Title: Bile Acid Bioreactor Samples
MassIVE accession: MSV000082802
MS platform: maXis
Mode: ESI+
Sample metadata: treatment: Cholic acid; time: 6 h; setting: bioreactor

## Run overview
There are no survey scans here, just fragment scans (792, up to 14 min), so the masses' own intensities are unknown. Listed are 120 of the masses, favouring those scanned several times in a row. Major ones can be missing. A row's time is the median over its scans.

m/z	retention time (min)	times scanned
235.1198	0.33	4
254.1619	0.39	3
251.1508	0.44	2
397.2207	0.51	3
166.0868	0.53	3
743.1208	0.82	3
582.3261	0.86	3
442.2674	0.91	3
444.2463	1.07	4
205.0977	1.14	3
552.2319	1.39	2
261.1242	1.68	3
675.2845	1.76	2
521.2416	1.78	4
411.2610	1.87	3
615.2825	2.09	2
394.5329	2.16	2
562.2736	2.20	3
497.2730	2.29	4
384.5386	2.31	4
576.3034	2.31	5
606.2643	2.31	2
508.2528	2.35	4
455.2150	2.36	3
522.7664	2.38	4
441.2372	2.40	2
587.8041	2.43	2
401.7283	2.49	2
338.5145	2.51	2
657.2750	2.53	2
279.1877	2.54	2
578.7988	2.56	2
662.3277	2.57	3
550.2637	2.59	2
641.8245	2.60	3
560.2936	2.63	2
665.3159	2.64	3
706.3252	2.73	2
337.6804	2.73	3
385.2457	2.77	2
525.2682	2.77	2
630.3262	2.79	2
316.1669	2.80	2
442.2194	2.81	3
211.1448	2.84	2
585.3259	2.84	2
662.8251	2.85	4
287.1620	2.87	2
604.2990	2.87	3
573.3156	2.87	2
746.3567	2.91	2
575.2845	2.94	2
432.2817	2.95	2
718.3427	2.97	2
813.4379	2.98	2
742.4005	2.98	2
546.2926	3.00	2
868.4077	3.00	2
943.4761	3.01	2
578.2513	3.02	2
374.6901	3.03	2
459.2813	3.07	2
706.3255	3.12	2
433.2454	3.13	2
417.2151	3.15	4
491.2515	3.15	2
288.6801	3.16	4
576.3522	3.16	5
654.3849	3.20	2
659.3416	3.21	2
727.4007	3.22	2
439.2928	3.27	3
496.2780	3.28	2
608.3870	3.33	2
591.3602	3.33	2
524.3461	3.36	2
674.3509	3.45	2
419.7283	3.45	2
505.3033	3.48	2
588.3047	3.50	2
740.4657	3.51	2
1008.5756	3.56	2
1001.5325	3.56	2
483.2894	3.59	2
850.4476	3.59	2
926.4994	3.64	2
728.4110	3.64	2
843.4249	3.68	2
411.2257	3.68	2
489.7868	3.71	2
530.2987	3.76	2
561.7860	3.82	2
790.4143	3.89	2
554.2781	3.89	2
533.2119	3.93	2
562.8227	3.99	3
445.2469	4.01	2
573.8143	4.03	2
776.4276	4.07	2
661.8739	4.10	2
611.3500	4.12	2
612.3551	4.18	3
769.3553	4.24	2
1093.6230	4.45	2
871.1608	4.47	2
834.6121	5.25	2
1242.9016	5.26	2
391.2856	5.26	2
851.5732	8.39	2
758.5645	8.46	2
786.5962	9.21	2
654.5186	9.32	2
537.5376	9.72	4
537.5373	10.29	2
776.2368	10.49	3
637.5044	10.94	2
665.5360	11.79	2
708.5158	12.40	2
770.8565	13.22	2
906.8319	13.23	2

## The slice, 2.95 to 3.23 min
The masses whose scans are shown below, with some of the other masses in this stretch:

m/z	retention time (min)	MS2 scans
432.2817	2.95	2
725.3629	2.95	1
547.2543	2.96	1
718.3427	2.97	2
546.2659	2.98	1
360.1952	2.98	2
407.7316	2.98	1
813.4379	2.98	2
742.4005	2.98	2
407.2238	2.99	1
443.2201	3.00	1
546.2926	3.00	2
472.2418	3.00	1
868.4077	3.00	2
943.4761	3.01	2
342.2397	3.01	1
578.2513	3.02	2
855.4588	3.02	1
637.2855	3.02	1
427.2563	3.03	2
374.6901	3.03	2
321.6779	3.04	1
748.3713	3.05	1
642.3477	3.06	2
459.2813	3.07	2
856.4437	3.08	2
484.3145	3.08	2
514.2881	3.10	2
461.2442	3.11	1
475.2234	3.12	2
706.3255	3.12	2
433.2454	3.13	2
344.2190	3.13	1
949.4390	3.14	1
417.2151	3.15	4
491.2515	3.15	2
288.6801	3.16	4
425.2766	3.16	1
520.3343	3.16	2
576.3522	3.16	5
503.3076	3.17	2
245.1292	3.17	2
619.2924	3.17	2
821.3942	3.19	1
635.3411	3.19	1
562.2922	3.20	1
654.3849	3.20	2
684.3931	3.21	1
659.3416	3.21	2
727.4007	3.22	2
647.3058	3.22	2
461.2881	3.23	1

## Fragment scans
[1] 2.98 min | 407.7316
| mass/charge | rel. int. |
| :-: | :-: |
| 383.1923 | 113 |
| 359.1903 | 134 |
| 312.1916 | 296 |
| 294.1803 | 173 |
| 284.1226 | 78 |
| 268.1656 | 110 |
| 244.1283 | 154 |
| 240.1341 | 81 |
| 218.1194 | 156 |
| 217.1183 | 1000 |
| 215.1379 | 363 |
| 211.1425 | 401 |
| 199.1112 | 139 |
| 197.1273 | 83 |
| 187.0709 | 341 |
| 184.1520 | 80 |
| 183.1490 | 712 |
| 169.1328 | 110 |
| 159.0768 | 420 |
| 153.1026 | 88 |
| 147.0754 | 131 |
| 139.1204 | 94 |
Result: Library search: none. Formula: undetermined. By mass alone: 159.0768 C6H11N2O3+, 153.1026 C8H13N2O+.

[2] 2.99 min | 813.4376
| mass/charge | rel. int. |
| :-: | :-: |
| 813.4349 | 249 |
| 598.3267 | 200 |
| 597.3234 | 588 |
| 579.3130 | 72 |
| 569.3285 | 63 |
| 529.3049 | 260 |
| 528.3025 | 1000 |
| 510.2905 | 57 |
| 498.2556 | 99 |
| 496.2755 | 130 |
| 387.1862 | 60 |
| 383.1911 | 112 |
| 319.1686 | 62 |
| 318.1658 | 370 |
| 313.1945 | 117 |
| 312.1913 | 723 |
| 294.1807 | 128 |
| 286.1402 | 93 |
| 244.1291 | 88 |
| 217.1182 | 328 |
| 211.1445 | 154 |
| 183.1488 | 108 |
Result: C36H61N8O13+; most likely C36H60N8O13 as [M+H]+. No structure assigned. Estimated probability 0.81.
Peaks: m/z 183.1488 C10H19N2O+ | m/z 211.1445 C11H19N2O2+ | m/z 217.1182 C9H17N2O4+ | m/z 244.1291 C10H18N3O4+ | m/z 294.1807 C15H24N3O3+ | m/z 312.1913 C15H26N3O4+ | m/z 318.1658 C13H24N3O6+ | m/z 383.1911 C16H31O10+ | m/z 813.4349 C36H61N8O13+ precursor

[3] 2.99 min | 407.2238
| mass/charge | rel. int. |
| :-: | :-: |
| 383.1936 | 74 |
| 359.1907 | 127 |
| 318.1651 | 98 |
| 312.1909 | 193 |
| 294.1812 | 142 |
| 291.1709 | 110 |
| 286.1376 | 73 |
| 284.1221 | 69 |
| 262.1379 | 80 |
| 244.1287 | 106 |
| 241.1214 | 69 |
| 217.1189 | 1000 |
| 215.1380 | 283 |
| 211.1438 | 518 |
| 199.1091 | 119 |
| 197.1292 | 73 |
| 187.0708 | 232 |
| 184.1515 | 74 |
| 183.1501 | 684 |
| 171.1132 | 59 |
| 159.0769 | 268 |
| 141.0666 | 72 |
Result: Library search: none. Formula: undetermined. By mass alone: 171.1132 C8H15N2O2+, 159.0769 C6H11N2O3+.

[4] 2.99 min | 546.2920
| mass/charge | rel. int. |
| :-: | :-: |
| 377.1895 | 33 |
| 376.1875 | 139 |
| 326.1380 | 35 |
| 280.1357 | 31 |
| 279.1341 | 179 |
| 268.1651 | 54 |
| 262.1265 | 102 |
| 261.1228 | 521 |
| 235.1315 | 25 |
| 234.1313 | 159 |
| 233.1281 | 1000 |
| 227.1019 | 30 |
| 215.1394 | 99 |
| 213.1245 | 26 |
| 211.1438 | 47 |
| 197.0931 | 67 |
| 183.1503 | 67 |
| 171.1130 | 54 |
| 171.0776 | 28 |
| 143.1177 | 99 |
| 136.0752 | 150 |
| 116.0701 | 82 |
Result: [M+H]+ of C27H39N5O7; a weak lead is CC(N)C(=O)NC(C(=O)N1CCCC1C(=O)NC(Cc1ccc(O)cc1)C(=O)N1CCCC1C(=O)O)C(C)C or something close to it. Estimated probability 0.62.
Peaks: m/z 116.0701 C5H10NO2+ | m/z 136.0752 C8H10NO+ | m/z 143.1177 C7H15N2O+ | m/z 171.1130 C8H15N2O2+ | m/z 211.1438 C11H19N2O2+ | m/z 215.1394 C10H19N2O3+ | m/z 233.1281 C13H17N2O2+ | m/z 261.1228 C14H17N2O3+ | m/z 268.1651 C13H22N3O3+ | m/z 279.1341 C14H19N2O4+ | m/z 376.1875 C19H26N3O5+ (C8H14N2O2 lost)

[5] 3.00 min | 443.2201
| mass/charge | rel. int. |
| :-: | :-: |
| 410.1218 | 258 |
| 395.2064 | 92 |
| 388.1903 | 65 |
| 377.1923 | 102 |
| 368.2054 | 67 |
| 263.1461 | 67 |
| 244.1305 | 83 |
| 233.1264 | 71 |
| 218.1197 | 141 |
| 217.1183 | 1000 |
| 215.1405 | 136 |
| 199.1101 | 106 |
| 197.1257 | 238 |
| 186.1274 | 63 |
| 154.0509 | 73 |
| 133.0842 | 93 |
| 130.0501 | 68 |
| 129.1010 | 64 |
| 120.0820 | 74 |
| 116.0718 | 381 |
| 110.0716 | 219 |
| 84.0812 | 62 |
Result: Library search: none. Formula: undetermined. By mass alone: 130.0501 C5H8NO3+, 110.0716 C5H8N3+, 84.0812 C5H10N+. Often a marker: 110.0716 (histidine immonium); isomers are possible.

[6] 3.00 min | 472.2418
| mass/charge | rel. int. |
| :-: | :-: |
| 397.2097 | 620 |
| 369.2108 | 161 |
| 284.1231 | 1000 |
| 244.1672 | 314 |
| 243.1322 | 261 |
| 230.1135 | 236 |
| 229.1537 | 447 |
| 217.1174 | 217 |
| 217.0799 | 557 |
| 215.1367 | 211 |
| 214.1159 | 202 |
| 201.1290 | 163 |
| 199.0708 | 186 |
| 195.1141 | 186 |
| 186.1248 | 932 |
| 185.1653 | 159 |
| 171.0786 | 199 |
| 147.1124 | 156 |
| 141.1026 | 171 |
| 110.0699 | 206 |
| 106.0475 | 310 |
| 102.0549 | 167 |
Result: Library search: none. Formula: undetermined. By mass alone: 147.1124 C6H15N2O2+, 141.1026 C7H13N2O+, 102.0549 C4H8NO2+.

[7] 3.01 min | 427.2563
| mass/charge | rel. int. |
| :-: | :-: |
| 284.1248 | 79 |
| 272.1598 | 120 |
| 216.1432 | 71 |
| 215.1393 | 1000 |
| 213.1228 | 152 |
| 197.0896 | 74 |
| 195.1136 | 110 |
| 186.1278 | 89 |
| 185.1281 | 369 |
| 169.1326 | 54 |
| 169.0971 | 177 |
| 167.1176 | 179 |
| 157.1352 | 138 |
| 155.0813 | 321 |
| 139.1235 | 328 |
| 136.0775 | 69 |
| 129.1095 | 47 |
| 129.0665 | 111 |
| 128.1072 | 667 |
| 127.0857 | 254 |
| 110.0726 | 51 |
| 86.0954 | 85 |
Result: C20H35N4O6+; most likely C20H34N4O6 as [M+H]+. No structure assigned. This scan alone may not settle the call. Estimated probability 0.75.
Peaks: m/z 127.0857 C6H11N2O+ | m/z 128.1072 C7H14NO+ | m/z 129.0665 C5H9N2O2+ | m/z 139.1235 C8H15N2+ | m/z 155.0813 C7H11N2O2+ | m/z 167.1176 C9H15N2O+ | m/z 169.0971 C8H13N2O2+ | m/z 169.1326 C9H17N2O+ | m/z 185.1281 C9H17N2O2+ | m/z 186.1278 C13H16N+ | m/z 195.1136 C10H15N2O2+ | m/z 213.1228 C10H17N2O3+ | m/z 215.1393 C10H19N2O3+ | m/z 272.1598 C12H22N3O4+ (C8H13NO2 lost) | m/z 284.1248 C12H18N3O5+ (C8H17NO lost)

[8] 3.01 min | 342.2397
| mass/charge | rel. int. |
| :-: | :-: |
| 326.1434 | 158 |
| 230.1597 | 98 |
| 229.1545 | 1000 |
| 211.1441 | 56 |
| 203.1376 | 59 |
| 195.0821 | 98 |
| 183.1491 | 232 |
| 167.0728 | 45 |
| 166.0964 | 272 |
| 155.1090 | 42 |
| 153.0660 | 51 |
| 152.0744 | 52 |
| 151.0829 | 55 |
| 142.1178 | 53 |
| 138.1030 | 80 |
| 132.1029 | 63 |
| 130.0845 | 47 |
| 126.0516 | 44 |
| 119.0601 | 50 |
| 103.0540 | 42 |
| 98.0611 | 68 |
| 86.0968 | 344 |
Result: [M+H]+ of C17H31N3O4; a weak lead is diprotin A, CCC(C)C(N)C(=O)N1CCCC1C(=O)NC(C(=O)O)C(C)CC or something close to it. Estimated probability 0.58.
Ranked candidates for C17H31N3O4 [M+H]+: diprotin A, CCC(C)C(N)C(=O)N1CCCC1C(=O)NC(C(=O)O)C(C)CC 0.32 | Leu-Pro-Ile, CCC(C)C(NC(=O)C1CCCN1C(=O)C(N)CC(C)C)C(=O)O 0.05 | Ile-Pro-Leu, CCC(C)C(N)C(=O)N1CCCC1C(=O)NC(CC(C)C)C(=O)O 0.05 | something else 0.58
Peaks: m/z 86.0968 C5H12N+ | m/z 103.0540 C8H7+ | m/z 119.0601 C7H7N2+ | m/z 138.1030 C7H12N3+ | m/z 153.0660 C7H9N2O2+ (C10H23NO2 lost) | m/z 183.1491 C10H19N2O+ (C7H13NO3 lost) | m/z 211.1441 C11H19N2O2+ (C6H13NO2 lost) | m/z 229.1545 C11H21N2O3+ (C6H11NO lost)

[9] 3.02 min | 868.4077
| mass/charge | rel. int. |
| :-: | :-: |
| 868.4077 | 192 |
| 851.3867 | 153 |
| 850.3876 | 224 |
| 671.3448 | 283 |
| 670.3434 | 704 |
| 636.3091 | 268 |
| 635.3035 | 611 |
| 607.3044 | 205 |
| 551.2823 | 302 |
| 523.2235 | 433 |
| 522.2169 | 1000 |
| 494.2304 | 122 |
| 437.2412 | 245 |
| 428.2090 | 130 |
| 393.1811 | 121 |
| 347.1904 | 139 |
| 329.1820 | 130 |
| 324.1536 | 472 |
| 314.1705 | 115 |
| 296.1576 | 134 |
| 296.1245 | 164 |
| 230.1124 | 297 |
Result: Ion formula probably C37H58N9O15+. Estimated probability 0.79.
Peaks: m/z 230.1124 C7H14N6O3+• | m/z 296.1576 C10H18N9O2+ | m/z 314.1705 C14H24N3O5+ | m/z 329.1820 C14H25N4O5+ | m/z 347.1904 C12H25N7O5+• | m/z 437.2412 C22H29N8O2+ | m/z 523.2235 C20H35N4O12+ | m/z 868.4077 C37H58N9O15+ precursor

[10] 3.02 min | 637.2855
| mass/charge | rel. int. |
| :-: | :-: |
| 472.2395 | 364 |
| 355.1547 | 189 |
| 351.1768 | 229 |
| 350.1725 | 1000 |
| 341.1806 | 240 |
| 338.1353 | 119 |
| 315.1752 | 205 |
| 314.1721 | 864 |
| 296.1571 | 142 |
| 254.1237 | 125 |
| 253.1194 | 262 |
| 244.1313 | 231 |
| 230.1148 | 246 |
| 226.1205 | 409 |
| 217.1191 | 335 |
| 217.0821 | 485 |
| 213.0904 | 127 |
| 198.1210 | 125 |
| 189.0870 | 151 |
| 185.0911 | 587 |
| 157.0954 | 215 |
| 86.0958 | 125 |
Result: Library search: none. Formula: undetermined.

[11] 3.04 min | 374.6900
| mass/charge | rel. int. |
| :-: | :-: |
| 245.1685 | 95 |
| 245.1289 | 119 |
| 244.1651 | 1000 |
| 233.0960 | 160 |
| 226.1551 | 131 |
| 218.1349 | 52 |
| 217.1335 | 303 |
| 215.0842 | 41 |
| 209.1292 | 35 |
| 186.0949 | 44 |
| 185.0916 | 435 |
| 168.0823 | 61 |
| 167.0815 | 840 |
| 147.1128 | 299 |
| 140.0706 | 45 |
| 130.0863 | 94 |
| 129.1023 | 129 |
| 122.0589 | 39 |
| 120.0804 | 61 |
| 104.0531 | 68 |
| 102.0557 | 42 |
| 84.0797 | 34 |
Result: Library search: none. Formula: undetermined. By mass alone: 167.0815 C8H11N2O2+, 147.1128 C6H15N2O2+, 130.0863 C6H12NO2+, 129.1023 C6H13N2O+, 120.0804 C8H10N+.

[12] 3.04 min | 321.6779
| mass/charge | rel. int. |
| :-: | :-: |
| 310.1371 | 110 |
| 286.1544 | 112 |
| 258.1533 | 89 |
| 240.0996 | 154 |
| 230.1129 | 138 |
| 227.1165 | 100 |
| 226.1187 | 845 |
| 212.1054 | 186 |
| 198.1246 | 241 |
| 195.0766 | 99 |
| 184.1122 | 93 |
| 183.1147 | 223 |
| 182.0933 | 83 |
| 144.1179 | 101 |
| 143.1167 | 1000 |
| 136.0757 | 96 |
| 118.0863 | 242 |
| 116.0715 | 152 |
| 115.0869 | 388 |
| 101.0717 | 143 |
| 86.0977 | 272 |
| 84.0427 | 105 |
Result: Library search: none. Formula: undetermined. By mass alone: 118.0863 C5H12NO2+, 115.0869 C5H11N2O+.

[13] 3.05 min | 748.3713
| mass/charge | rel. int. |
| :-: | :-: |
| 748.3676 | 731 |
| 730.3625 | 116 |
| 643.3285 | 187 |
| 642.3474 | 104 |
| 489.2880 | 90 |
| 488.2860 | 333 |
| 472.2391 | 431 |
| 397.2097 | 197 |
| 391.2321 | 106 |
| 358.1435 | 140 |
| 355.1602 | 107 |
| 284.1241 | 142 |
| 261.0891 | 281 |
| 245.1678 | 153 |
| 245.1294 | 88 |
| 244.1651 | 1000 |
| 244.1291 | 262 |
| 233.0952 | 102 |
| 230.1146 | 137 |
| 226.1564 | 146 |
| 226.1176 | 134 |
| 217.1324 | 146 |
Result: [M+H]+ of C35H53N7O9S; probably CSCCC(NC(=O)C(N)CCC(=O)O)C(=O)N1CCCC1C(=O)NC(Cc1ccccc1)C(=O)N1CCCC1C(=O)NC(CCCCN)C(=O)O or a near isomer. Estimated probability 0.74.
Peaks: m/z 217.1324 C11H15N5+• | m/z 226.1176 C8H14N6O2+• | m/z 230.1146 C10H12N7+ | m/z 244.1291 C10H18N3O4+ | m/z 244.1651 C11H22N3O3+ | m/z 284.1241 C12H18N3O5+ | m/z 391.2321 C19H35O8+ | m/z 748.3676 C35H54N7O9S+ precursor

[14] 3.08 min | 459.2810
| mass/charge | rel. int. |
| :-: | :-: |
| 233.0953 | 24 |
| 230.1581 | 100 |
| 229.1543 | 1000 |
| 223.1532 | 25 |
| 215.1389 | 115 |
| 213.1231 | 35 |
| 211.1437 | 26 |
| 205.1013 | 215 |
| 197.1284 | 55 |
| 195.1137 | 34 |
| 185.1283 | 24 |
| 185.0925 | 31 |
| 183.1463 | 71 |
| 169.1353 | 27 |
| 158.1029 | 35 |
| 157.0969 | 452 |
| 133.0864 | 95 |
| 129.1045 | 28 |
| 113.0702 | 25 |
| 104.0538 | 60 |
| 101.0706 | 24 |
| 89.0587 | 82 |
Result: Ion formula probably C20H43O11+. This scan alone may not settle the call. Much of the strong signal is not assigned to this ion.

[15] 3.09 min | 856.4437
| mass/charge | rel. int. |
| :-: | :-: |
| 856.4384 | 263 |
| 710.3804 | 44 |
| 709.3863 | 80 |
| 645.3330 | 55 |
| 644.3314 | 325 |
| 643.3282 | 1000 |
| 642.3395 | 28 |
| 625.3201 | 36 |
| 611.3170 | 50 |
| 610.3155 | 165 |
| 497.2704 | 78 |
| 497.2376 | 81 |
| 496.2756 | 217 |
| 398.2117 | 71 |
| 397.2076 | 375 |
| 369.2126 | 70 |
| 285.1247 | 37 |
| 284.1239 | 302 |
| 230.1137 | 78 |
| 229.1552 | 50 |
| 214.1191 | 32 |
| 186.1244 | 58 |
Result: C37H62N9O14+; most likely C37H61N9O14 as [M+H]+. No structure assigned. Estimated probability 0.84.
Ranked candidates for C37H61N9O14 [M+H]+: CCC(C)C(NC(=O)C(CCC(=O)O)NC(=O)CNC(=O)C1CCCN1C(=O)C(NC(=O)C(N)CC(N)=O)C(C)C)C(=O)NC(C(=O)NC(CCC(=O)O)C(=O)O)C(C)C (in silico) 0.07 | CC(C)CC(NC(=O)C(CCC(=O)O)NC(=O)CNC(=O)C1CCCN1C(=O)C(NC(=O)C(N)CC(N)=O)C(C)C)C(=O)NC(C(=O)NC(CCC(=O)O)C(=O)O)C(C)C (in silico) 0.04 | something else 0.89
Peaks: m/z 186.1244 C8H16N3O2+ | m/z 229.1552 C11H21N2O3+ | m/z 230.1137 C9H16N3O4+ | m/z 284.1239 C12H18N3O5+ | m/z 497.2376 C25H37O10+ | m/z 610.3155 C22H44N9O11+ | m/z 710.3804 C30H56N5O14+ (C7H6N4 lost) | m/z 856.4384 C37H62N9O14+ precursor

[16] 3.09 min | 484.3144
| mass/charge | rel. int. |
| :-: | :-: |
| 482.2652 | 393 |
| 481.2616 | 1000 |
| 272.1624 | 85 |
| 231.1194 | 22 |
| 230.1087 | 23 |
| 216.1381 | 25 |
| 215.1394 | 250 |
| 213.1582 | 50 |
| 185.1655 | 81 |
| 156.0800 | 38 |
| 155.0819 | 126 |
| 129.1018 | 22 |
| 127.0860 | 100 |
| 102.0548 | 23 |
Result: C23H42N5O6+; most likely C23H41N5O6 as [M+H]+. No structure assigned. Much of the strong signal is not assigned to this ion.

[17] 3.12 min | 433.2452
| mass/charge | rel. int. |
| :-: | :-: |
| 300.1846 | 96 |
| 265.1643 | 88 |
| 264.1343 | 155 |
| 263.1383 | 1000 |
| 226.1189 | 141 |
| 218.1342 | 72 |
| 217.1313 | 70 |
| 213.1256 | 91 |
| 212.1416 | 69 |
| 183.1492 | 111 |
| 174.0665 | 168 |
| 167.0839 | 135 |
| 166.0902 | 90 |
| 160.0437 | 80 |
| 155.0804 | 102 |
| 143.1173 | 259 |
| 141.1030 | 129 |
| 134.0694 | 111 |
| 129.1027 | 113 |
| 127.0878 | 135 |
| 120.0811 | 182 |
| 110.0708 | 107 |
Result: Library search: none. Formula: undetermined. By mass alone: 129.1027 C6H13N2O+, 120.0811 C8H10N+, 110.0708 C5H8N3+. Often a marker: 120.0811 (phenylalanine immonium); isomers are possible.

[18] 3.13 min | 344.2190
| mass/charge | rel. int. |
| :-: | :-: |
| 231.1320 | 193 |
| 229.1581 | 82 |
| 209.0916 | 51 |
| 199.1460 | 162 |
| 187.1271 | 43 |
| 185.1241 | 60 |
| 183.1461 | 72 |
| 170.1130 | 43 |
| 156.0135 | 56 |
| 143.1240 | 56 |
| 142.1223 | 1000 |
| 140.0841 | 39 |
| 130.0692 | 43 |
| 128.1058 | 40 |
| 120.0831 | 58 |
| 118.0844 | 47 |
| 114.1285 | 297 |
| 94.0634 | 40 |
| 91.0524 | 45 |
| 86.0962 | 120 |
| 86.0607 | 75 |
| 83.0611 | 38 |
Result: C16H30N3O5+; most likely C16H29N3O5 as [M+H]+. No structure assigned. Estimated probability 0.72.
Peaks: m/z 86.0607 C4H8NO+ | m/z 86.0962 C5H12N+ | m/z 114.1285 C7H16N+ | m/z 142.1223 C8H16NO+

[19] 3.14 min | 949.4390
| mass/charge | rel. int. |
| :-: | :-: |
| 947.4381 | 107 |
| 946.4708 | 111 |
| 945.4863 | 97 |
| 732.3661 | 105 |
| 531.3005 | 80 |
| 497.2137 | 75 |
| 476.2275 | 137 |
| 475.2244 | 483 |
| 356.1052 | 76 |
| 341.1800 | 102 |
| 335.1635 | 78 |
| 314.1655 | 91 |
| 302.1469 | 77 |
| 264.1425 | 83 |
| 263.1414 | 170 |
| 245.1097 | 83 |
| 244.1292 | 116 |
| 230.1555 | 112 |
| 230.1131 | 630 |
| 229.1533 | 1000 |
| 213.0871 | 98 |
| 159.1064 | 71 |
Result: Ion formula probably C40H69N8O14S2+. This ion alone may not settle the call. Estimated probability 0.73.
Peaks: m/z 230.1131 C9H16N3O4+ | m/z 244.1292 C10H18N3O4+ | m/z 302.1469 C12H24N5S2+ | m/z 314.1655 C21H20N3+

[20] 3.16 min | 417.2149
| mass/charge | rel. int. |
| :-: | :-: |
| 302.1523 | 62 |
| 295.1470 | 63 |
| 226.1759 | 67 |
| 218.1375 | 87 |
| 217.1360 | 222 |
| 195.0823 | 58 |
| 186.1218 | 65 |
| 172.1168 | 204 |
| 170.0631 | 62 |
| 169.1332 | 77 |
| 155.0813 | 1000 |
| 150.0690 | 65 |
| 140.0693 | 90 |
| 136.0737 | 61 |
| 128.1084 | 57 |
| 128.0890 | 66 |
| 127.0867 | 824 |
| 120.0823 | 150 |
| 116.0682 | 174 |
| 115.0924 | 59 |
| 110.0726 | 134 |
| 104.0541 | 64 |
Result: C21H29N4O5+; most likely C21H28N4O5 as [M+H]+. No structure assigned. Estimated probability 0.79.
Ranked candidates for C21H28N4O5 [M+H]+: NC(Cc1ccccc1)C(=O)N1CCCC1C(=O)NCC(=O)N1CCCC1C(=O)O 0.12 | NCC(=O)N1CCCC1C(=O)NC(Cc1ccccc1)C(=O)N1CCCC1C(=O)O (in silico) 0.05 | something else 0.83
Peaks: m/z 127.0867 C6H11N2O+ | m/z 155.0813 C7H11N2O2+ | m/z 169.1332 C9H17N2O+

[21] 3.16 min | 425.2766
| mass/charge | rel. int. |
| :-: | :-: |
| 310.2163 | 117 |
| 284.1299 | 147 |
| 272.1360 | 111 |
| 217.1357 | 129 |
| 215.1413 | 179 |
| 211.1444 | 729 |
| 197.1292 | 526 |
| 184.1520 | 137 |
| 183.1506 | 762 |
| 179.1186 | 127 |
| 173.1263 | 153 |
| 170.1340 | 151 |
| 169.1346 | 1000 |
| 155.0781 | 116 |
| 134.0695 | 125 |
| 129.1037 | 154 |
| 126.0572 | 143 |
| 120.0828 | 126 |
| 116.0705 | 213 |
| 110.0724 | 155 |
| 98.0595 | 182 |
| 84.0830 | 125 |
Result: Ion formula probably C21H37N4O5+. This scan alone may not settle the call.

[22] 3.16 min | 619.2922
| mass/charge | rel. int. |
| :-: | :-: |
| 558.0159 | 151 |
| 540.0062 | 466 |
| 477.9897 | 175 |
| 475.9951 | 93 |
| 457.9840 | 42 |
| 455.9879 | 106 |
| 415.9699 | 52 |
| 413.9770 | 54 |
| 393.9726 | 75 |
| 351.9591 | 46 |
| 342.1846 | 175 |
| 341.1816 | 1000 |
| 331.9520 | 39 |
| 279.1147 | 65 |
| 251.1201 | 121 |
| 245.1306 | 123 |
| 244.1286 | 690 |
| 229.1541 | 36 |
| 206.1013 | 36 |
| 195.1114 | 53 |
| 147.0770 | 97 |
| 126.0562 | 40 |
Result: C29H43N6O7S+; most likely C29H42N6O7S as [M+H]+. No structure assigned. Estimated probability 0.86.
Ranked candidates for C29H42N6O7S [M+H]+: CSCCC(N)C(=O)NC(Cc1ccccc1)C(=O)N1CCCC1C(=O)N1CCCC1C(=O)NC(CCC(N)=O)C(=O)O (in silico) 0.19 | something else 0.81
Peaks: m/z 147.0770 C5H11N2O3+ | m/z 244.1286 C10H18N3O4+ | m/z 251.1201 C11H17N5S+• | m/z 341.1816 C15H25N4O5+

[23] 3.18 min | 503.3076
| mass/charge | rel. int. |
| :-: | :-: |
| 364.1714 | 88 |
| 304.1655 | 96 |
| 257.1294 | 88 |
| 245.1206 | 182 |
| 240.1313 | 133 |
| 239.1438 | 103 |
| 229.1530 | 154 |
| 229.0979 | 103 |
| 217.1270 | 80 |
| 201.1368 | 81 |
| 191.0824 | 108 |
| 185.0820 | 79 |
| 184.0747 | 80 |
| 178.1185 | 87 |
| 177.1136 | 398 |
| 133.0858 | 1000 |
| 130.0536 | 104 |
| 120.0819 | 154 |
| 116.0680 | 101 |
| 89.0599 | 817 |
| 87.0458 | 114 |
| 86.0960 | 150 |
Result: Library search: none. Formula: undetermined. By mass alone: 133.0858 C6H13O3+, 89.0599 C4H9O2+, 86.0960 C5H12N+. Often a marker: 133.0858 (polyethylene glycol unit), 89.0599 (polyethylene glycol unit); isomers are possible.

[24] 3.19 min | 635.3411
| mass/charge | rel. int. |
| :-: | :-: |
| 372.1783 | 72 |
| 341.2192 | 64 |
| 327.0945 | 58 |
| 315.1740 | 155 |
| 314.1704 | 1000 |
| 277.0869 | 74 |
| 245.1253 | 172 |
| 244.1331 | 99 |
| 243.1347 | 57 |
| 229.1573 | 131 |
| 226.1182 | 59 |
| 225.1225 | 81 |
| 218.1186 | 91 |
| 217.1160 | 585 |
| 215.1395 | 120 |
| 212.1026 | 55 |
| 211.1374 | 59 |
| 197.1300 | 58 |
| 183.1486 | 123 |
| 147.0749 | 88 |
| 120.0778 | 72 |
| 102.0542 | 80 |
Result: Ion formula probably C30H47N6O9+. This scan alone may not settle the call. Estimated probability 0.59.
Peaks: m/z 102.0542 C4H8NO2+ | m/z 183.1486 C10H19N2O+ | m/z 212.1026 C9H14N3O3+ | m/z 215.1395 C10H19N2O3+ | m/z 225.1225 C11H17N2O3+ | m/z 226.1182 C10H16N3O3+ | m/z 229.1573 C14H19N3+• | m/z 244.1331 C15H18NO2+ | m/z 245.1253 C9H17N4O4+ | m/z 314.1704 C14H24N3O5+ | m/z 341.2192 C16H29N4O4+

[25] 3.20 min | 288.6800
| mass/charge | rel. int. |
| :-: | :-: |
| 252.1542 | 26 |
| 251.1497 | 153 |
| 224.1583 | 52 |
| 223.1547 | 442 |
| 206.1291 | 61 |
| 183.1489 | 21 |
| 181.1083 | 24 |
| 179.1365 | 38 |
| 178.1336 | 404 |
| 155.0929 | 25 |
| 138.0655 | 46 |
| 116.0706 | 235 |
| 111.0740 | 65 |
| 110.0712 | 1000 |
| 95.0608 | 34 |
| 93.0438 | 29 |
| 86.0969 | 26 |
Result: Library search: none. Formula: undetermined.

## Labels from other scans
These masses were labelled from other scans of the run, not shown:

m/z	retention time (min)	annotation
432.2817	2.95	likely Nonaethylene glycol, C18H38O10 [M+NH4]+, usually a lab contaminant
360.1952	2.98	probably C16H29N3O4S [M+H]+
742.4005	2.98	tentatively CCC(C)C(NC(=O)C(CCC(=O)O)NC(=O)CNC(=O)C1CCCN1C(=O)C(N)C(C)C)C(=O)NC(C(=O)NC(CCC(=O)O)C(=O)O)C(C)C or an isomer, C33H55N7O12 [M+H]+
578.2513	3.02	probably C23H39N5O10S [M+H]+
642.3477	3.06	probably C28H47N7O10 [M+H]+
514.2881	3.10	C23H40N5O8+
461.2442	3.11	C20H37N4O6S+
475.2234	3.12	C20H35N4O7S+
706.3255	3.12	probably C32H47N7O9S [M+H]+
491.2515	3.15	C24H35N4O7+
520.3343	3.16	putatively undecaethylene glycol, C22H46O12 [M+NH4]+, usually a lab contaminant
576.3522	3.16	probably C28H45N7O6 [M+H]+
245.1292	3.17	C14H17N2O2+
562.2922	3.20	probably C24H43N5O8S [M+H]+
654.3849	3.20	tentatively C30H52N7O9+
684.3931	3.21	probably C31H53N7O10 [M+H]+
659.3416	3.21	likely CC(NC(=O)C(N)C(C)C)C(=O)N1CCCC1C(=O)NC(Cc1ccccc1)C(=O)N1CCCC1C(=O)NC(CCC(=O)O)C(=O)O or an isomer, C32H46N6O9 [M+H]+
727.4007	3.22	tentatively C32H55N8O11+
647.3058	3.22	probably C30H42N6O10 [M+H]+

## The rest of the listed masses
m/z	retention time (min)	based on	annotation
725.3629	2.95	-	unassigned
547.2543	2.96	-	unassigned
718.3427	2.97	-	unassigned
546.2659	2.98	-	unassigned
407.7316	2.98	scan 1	unassigned
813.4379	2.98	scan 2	probably C36H60N8O13 [M+H]+
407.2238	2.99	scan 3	unassigned
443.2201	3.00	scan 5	unassigned
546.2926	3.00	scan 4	tentatively CC(N)C(=O)NC(C(=O)N1CCCC1C(=O)NC(Cc1ccc(O)cc1)C(=O)N1CCCC1C(=O)O)C(C)C or an isomer, C27H39N5O7 [M+H]+
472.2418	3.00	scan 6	unassigned
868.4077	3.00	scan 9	tentatively C37H58N9O15+
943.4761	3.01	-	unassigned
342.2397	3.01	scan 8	tentatively diprotin A or an isomer, C17H31N3O4 [M+H]+
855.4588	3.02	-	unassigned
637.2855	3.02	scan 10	unassigned
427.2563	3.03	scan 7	probably C20H34N4O6 [M+H]+
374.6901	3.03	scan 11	unassigned
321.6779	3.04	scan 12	unassigned
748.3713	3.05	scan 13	likely CSCCC(NC(=O)C(N)CCC(=O)O)C(=O)N1CCCC1C(=O)NC(Cc1ccccc1)C(=O)N1CCCC1C(=O)NC(CCCCN)C(=O)O or an isomer, C35H53N7O9S [M+H]+
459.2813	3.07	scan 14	tentatively C20H43O11+ (the spectrum may be mixed), in a PEG-type series, so probably a contaminant
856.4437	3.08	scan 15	probably C37H61N9O14 [M+H]+
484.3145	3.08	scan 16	probably C23H41N5O6 [M+H]+ (the spectrum may be mixed)
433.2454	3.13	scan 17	unassigned
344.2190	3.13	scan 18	probably C16H29N3O5 [M+H]+
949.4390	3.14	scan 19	tentatively C40H69N8O14S2+
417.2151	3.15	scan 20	probably C21H28N4O5 [M+H]+
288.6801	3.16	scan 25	unassigned
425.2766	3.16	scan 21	tentatively C21H37N4O5+
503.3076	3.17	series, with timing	probably [M+H]+ of the molecule that gives 520.3343 (putatively undecaethylene glycol), usually a lab contaminant
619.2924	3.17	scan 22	probably C29H42N6O7S [M+H]+
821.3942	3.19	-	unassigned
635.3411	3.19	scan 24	tentatively C30H47N6O9+
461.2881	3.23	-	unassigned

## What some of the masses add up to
- At 3.16 min, 2 masses probably come from one molecule, putatively undecaethylene glycol (C22H46O12), usually a lab contaminant: 520.3343 [M+NH4]+ and 503.3076 [M+H]+.